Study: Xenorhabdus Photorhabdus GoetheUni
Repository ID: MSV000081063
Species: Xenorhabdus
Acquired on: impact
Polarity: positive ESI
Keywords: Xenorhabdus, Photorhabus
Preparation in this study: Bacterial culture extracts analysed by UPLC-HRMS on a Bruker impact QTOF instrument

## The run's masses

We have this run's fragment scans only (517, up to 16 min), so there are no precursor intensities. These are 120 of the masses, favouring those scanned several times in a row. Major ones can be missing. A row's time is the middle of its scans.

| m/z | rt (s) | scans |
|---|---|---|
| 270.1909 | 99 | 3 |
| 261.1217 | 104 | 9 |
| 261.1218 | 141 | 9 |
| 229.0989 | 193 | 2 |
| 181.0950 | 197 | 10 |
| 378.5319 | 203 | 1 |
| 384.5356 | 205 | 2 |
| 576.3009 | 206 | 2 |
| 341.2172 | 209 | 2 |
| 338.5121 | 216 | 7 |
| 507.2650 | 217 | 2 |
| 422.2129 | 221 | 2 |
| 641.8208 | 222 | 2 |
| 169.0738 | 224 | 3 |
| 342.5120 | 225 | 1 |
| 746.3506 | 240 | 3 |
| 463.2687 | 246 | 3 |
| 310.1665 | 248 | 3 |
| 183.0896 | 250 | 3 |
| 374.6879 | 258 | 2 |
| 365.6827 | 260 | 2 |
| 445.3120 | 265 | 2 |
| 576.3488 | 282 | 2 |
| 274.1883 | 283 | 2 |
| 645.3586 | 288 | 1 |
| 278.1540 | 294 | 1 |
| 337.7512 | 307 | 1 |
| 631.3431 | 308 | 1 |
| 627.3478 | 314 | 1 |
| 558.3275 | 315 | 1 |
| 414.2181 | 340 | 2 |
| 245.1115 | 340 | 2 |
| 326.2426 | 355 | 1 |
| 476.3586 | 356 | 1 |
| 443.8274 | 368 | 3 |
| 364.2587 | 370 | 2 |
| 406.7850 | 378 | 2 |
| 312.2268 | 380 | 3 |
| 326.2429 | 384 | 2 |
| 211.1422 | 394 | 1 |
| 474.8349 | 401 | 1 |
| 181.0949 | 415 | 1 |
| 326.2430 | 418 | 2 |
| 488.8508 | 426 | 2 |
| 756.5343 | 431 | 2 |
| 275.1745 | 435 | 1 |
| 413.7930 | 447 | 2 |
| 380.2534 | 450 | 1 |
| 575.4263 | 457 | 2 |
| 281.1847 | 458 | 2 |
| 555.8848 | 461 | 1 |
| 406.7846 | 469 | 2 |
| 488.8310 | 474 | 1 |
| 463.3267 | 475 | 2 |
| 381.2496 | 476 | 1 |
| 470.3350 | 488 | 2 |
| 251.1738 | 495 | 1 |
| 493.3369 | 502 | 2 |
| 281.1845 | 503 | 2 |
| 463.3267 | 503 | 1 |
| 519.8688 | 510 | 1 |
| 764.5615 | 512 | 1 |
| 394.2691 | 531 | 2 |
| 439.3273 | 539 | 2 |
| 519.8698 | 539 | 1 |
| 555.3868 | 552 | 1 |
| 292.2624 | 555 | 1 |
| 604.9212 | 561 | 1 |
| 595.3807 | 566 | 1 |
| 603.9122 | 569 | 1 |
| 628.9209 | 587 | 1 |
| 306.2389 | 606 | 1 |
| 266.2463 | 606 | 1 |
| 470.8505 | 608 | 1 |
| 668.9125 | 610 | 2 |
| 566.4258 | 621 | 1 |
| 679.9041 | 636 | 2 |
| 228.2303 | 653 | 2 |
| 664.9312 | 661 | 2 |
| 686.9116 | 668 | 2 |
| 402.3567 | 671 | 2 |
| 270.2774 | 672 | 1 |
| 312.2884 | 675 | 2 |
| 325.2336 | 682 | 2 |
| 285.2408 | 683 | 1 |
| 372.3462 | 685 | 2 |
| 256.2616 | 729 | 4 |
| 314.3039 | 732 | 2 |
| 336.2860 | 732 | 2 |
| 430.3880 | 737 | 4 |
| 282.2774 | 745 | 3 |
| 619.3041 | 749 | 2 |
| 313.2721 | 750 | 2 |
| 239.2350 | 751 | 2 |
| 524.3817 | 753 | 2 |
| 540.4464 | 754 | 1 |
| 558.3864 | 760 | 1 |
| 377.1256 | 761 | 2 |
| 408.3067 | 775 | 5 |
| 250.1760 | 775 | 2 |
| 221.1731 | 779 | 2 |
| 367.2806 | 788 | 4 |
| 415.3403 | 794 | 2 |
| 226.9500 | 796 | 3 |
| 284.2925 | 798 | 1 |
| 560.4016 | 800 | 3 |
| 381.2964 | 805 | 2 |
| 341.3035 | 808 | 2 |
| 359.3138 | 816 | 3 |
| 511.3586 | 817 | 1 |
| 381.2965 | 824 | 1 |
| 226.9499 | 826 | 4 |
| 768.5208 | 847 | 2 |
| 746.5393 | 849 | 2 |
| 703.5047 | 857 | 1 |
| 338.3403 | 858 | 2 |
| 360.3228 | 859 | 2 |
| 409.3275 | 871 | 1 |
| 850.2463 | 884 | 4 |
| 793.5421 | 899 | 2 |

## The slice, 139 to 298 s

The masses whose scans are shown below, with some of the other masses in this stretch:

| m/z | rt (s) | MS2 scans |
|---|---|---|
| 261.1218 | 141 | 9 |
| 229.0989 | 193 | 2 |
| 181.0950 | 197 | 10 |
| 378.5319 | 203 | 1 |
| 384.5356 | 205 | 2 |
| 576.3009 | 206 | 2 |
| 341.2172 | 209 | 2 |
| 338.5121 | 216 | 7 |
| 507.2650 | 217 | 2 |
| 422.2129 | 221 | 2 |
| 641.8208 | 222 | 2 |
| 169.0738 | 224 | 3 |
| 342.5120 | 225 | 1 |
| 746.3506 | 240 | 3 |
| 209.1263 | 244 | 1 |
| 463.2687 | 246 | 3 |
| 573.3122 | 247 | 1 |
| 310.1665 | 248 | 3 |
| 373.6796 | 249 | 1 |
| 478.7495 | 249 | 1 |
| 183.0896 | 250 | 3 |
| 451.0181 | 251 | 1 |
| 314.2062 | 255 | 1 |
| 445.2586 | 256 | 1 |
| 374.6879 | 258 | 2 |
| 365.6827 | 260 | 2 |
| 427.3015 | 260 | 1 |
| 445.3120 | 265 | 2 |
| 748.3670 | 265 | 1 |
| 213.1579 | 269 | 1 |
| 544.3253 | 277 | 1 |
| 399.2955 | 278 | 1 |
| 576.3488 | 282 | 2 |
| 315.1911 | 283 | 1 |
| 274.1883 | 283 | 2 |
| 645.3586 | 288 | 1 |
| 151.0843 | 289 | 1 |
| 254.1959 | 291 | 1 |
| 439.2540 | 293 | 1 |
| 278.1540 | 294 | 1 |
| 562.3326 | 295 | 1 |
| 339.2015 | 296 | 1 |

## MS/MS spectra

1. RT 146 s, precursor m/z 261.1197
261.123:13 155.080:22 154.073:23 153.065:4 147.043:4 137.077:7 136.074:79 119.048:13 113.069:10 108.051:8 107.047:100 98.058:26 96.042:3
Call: Likely cyclo(tyrosyl-prolyl), O=C1NC(Cc2ccc(O)cc2)C(=O)N2CCCC12 or a close isomer (C14H16N2O3, [M+H]+). Estimated probability 0.87.
Peak formulas, by exact mass:
  261.123 C14H17N2O3+ (precursor)
  155.080 C7H11N2O2+
  147.043 C9H7O2+
  136.074 C8H10NO+
  119.048 C8H7O+
  113.069 C5H9N2O+
  107.047 C7H7O+
  98.058 C5H8NO+

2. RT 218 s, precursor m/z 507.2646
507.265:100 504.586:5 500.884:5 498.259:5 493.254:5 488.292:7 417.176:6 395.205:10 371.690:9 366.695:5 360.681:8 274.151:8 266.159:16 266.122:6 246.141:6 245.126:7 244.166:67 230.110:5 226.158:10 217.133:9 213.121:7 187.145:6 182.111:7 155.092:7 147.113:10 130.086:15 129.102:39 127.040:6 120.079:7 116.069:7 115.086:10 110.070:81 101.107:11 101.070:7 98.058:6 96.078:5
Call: By mass alone: 116.069 C5H10NO2+, 115.086 C5H11N2O+, 101.107 C5H13N2+, 101.070 C4H9N2O+.

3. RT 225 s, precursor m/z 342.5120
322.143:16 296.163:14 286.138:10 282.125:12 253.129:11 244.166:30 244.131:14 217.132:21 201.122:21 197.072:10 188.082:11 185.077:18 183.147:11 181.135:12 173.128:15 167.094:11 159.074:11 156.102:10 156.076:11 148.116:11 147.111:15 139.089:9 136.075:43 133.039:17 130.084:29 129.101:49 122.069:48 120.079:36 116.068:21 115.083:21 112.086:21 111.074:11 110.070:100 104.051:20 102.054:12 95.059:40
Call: By mass alone: 116.068 C5H10NO2+, 102.054 C4H8NO2+.

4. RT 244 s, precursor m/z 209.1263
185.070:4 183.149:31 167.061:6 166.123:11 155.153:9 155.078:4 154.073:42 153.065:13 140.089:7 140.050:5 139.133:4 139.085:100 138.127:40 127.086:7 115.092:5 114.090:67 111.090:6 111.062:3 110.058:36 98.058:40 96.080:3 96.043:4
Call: By mass alone: 166.123 C10H16NO+, 138.127 C9H16N+. Tentative formulas, best first: C11H17N2O2+ 0.26.

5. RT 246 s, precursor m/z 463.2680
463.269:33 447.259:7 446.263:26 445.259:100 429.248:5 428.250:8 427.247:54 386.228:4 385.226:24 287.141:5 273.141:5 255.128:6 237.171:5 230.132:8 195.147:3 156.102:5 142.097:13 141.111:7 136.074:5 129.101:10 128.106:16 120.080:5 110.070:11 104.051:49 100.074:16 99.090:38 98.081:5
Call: Losses from the precursor: H2O to 445.259, 2 H2O to 427.247. By mass alone: 99.090 C5H11N2+.

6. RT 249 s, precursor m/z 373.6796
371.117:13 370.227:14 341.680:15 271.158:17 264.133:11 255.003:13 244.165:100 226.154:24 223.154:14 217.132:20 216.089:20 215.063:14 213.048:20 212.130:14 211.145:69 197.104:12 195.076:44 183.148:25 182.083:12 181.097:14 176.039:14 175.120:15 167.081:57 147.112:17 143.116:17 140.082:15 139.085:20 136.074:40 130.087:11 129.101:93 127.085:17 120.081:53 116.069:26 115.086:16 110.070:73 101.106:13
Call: By mass alone: 116.069 C5H10NO2+, 115.086 C5H11N2O+, 101.106 C5H13N2+.

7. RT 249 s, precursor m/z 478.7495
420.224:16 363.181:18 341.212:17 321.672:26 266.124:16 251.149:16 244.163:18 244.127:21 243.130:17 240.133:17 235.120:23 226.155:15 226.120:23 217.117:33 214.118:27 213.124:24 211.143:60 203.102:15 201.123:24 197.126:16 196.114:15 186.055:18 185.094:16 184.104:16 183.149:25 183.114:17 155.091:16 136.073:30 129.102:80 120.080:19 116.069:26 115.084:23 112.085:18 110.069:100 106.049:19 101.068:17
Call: By mass alone: 116.069 C5H10NO2+, 115.084 C5H11N2O+, 106.049 C3H8NO3+, 101.068 C4H9N2O+.

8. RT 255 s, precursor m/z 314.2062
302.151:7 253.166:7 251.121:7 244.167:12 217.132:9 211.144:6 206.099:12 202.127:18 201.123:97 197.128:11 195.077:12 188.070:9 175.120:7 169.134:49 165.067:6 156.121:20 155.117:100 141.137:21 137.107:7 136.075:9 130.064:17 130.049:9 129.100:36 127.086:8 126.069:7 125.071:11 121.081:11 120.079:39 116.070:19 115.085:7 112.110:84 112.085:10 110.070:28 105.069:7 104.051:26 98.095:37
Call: Best ion formula, uncertain: C15H28N3O4+. Estimated probability 0.59.
Peak formulas, by exact mass:
  217.132 C13H17N2O+
  211.144 C11H19N2O2+
  201.123 C9H17N2O3+
  197.128 C10H17N2O2+
  169.134 C9H17N2O+
  165.067 C13H9+
  155.117 C8H15N2O+
  141.137 C8H17N2+
  137.107 C8H13N2+
  136.075 C8H10NO+
  130.064 C9H8N+
  130.049 C5H8NO3+
  129.100 C6H13N2O+
  127.086 C6H11N2O+
  125.071 C6H9N2O+
  120.079 C8H10N+
  116.070 C5H10NO2+
  115.085 C5H11N2O+
  112.110 C7H14N+
  112.085 C5H10N3+
  110.070 C5H8N3+
  105.069 C8H9+
  98.095 C6H12N+

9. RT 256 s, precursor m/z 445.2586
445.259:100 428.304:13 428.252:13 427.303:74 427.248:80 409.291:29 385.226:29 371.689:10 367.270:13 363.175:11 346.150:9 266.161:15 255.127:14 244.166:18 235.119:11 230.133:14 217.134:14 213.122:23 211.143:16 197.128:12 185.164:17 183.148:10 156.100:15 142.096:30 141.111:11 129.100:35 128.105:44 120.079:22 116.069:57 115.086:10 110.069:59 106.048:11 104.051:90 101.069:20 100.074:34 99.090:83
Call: Losses from the precursor: H2O to 427.248. By mass alone: 116.069 C5H10NO2+, 115.086 C5H11N2O+, 106.048 C3H8NO3+, 101.069 C4H9N2O+, 99.090 C5H11N2+.

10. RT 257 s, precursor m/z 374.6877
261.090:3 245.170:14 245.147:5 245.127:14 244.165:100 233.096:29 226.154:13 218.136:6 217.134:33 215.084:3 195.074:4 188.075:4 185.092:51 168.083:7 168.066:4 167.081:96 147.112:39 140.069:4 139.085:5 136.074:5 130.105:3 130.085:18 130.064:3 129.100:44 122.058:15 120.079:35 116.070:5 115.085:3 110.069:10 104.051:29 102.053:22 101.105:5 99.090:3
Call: By mass alone: 116.070 C5H10NO2+, 102.053 C4H8NO2+, 101.105 C5H13N2+.

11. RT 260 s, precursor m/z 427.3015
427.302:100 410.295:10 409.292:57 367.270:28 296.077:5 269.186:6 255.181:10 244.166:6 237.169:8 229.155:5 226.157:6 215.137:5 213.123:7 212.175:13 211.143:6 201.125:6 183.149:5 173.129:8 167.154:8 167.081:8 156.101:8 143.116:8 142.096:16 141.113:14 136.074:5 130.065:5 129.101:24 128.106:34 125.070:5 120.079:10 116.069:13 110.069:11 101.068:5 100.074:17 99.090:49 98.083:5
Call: Likely leupeptin, CC(=O)NC(CC(C)C)C(=O)NC(CC(C)C)C(=O)NC(C=O)CCCNC(=N)N or a close isomer (C20H38N6O4, [M+H]+). Estimated probability 0.76. Class: Carboxylic acids and derivatives.
Candidates for C20H38N6O4 [M+H]+, with the chance of each:
  leupeptin, CC(=O)NC(CC(C)C)C(=O)NC(CC(C)C)C(=O)NC(C=O)CCCNC(=N)N (0.23)
  Acetyl-leucyl-isoleucyl-argininal, CCC(C)C(NC(=O)C(CC(C)C)NC(C)=O)C(=O)NC(C=O)CCCNC(=N)N (0.03)
  other (0.74)
Peak formulas, by exact mass:
  427.302 C20H39N6O4+ (precursor)
  409.292 C20H37N6O3+
  367.270 C19H35N4O3+
  244.166 C11H22N3O3+
  237.169 C12H21N4O+
  229.155 C16H21O+
  226.157 C16H20N+
  215.137 C10H19N2O3+
  212.175 C11H22N3O+
  211.143 C11H19N2O2+
  201.125 C14H17O+
  183.149 C10H19N2O+
  173.129 C13H17+
  167.154 C10H19N2+
  167.081 C8H11N2O2+
  156.101 C8H14NO2+
  143.116 C7H15N2O+
  142.096 C6H12N3O+
  141.113 C6H13N4+
  136.074 C8H10NO+
  130.065 C9H8N+
  129.101 C6H13N2O+
  128.106 C7H14NO+
  125.070 C6H9N2O+
  120.079 C8H10N+
  116.069 C5H10NO2+
  110.069 C5H8N3+
  100.074 C5H10NO+
  99.090 C5H11N2+

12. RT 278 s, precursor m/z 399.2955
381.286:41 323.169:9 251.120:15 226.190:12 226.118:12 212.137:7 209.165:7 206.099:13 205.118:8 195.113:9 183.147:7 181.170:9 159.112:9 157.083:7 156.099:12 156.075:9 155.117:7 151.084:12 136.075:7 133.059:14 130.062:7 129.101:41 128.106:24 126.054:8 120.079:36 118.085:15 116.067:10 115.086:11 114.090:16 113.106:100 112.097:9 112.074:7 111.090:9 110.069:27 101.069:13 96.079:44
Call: Best ion formula, uncertain: C20H39N4O4+. Estimated probability 0.56.
Peak formulas, by exact mass:
  381.286 C20H37N4O3+
  226.190 C12H24N3O+
  226.118 C10H16N3O3+
  212.137 C10H18N3O2+
  183.147 C10H19N2O+
  159.112 C7H15N2O2+
  156.075 C6H10N3O2+
  155.117 C8H15N2O+
  151.084 C8H11N2O+
  136.075 C8H10NO+
  133.059 C4H9N2O3+
  129.101 C6H13N2O+
  128.106 C7H14NO+
  126.054 C6H8NO2+
  120.079 C8H10N+
  118.085 C5H12NO2+
  115.086 C5H11N2O+
  114.090 C6H12NO+
  113.106 C6H13N2+
  111.090 C6H11N2+
  110.069 C5H8N3+
  101.069 C4H9N2O+
  96.079 C6H10N+

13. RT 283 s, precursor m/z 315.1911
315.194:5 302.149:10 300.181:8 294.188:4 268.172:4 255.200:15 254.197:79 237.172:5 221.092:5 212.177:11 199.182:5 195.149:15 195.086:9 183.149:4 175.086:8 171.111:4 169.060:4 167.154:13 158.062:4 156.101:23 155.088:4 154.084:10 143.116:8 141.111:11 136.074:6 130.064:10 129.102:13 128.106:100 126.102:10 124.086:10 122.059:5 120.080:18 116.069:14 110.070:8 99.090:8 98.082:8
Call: By mass alone: 167.154 C10H19N2+, 120.080 C8H10N+, 116.069 C5H10NO2+, 99.090 C5H11N2+. Tentative formulas, best first: C15H27N2O5+ 0.18.

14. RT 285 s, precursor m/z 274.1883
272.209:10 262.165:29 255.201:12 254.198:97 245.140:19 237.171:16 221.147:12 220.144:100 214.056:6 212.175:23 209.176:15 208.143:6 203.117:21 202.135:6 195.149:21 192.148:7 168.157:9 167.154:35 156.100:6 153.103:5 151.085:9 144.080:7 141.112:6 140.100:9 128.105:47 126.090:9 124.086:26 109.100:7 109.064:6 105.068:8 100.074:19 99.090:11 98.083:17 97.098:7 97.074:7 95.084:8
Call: By mass alone: 167.154 C10H19N2+, 99.090 C5H11N2+.

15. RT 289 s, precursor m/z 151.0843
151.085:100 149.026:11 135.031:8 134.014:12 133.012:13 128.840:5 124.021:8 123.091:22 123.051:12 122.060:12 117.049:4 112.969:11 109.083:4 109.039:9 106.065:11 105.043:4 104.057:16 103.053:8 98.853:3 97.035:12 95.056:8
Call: Losses from the precursor: C2H4 to 123.051. By mass alone: 106.065 C7H8N+.

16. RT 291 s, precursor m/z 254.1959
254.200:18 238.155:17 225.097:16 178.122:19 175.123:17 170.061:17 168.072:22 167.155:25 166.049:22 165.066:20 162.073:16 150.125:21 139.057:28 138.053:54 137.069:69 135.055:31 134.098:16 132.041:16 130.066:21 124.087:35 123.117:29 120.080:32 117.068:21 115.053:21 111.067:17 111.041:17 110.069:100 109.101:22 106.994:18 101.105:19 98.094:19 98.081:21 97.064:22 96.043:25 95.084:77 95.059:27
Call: By mass alone: 123.117 C9H15+, 109.101 C8H13+, 101.105 C5H13N2+.

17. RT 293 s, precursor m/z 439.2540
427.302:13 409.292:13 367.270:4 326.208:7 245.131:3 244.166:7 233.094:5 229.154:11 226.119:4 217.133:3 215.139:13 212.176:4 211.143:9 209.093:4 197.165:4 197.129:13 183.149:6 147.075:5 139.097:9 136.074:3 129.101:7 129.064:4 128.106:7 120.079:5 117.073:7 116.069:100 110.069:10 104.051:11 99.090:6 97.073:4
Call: By mass alone: 116.069 C5H10NO2+, 99.090 C5H11N2+.

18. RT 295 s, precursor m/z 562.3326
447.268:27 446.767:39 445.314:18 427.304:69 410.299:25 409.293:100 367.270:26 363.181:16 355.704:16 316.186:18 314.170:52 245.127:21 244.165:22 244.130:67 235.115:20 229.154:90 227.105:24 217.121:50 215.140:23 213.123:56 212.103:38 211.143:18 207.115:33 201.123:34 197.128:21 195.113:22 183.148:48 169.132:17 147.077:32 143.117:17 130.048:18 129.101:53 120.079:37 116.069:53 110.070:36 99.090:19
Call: By mass alone: 116.069 C5H10NO2+, 99.090 C5H11N2+.

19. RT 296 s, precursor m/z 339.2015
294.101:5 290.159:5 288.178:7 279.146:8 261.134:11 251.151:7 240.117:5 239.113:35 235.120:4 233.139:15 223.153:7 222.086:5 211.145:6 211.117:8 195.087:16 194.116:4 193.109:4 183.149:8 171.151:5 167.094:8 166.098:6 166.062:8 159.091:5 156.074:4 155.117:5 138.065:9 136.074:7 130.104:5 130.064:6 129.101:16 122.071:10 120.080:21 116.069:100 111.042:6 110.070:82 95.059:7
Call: By mass alone: 116.069 C5H10NO2+. Tentative formulas, best first: C16H27N4O4+ 0.16.

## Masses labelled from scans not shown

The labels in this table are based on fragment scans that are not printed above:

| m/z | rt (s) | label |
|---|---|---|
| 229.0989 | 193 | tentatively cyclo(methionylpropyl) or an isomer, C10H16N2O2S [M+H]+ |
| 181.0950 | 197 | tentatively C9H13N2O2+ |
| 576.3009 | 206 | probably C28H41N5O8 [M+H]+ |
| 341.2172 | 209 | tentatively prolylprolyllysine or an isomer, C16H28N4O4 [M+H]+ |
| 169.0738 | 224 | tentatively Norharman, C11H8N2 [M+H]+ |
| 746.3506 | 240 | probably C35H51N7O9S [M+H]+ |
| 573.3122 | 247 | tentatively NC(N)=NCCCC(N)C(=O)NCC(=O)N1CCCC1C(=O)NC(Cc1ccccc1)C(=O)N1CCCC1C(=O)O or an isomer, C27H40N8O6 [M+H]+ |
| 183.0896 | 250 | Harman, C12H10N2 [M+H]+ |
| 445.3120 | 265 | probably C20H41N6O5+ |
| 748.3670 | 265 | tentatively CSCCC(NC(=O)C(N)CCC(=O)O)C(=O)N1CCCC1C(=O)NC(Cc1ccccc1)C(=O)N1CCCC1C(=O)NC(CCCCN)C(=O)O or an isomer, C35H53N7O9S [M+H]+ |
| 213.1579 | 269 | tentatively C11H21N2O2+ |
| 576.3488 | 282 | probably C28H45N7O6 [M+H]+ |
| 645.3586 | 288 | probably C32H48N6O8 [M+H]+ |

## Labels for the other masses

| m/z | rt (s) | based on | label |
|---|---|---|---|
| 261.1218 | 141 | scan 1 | likely cyclo(tyrosyl-prolyl) or an isomer, C14H16N2O3 [M+H]+ |
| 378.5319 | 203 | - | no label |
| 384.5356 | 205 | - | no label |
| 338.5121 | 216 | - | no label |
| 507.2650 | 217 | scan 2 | no label |
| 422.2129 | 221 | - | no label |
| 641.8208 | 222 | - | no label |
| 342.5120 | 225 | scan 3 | no label |
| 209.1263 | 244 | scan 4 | no label |
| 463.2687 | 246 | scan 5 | no label |
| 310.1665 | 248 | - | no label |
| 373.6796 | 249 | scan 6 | no label |
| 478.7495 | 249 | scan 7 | no label |
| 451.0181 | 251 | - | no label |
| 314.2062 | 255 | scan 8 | tentatively C15H28N3O4+ |
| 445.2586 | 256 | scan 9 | no label |
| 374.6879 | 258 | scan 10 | no label |
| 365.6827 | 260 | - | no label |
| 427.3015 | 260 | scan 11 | likely leupeptin or an isomer, C20H38N6O4 [M+H]+ |
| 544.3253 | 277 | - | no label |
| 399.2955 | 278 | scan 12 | tentatively C20H39N4O4+ |
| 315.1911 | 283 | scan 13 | no label |
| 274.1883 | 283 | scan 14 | no label |
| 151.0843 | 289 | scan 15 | no label |
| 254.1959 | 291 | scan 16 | no label |
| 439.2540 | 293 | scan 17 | no label |
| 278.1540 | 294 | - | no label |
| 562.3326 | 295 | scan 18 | no label |
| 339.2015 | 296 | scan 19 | no label |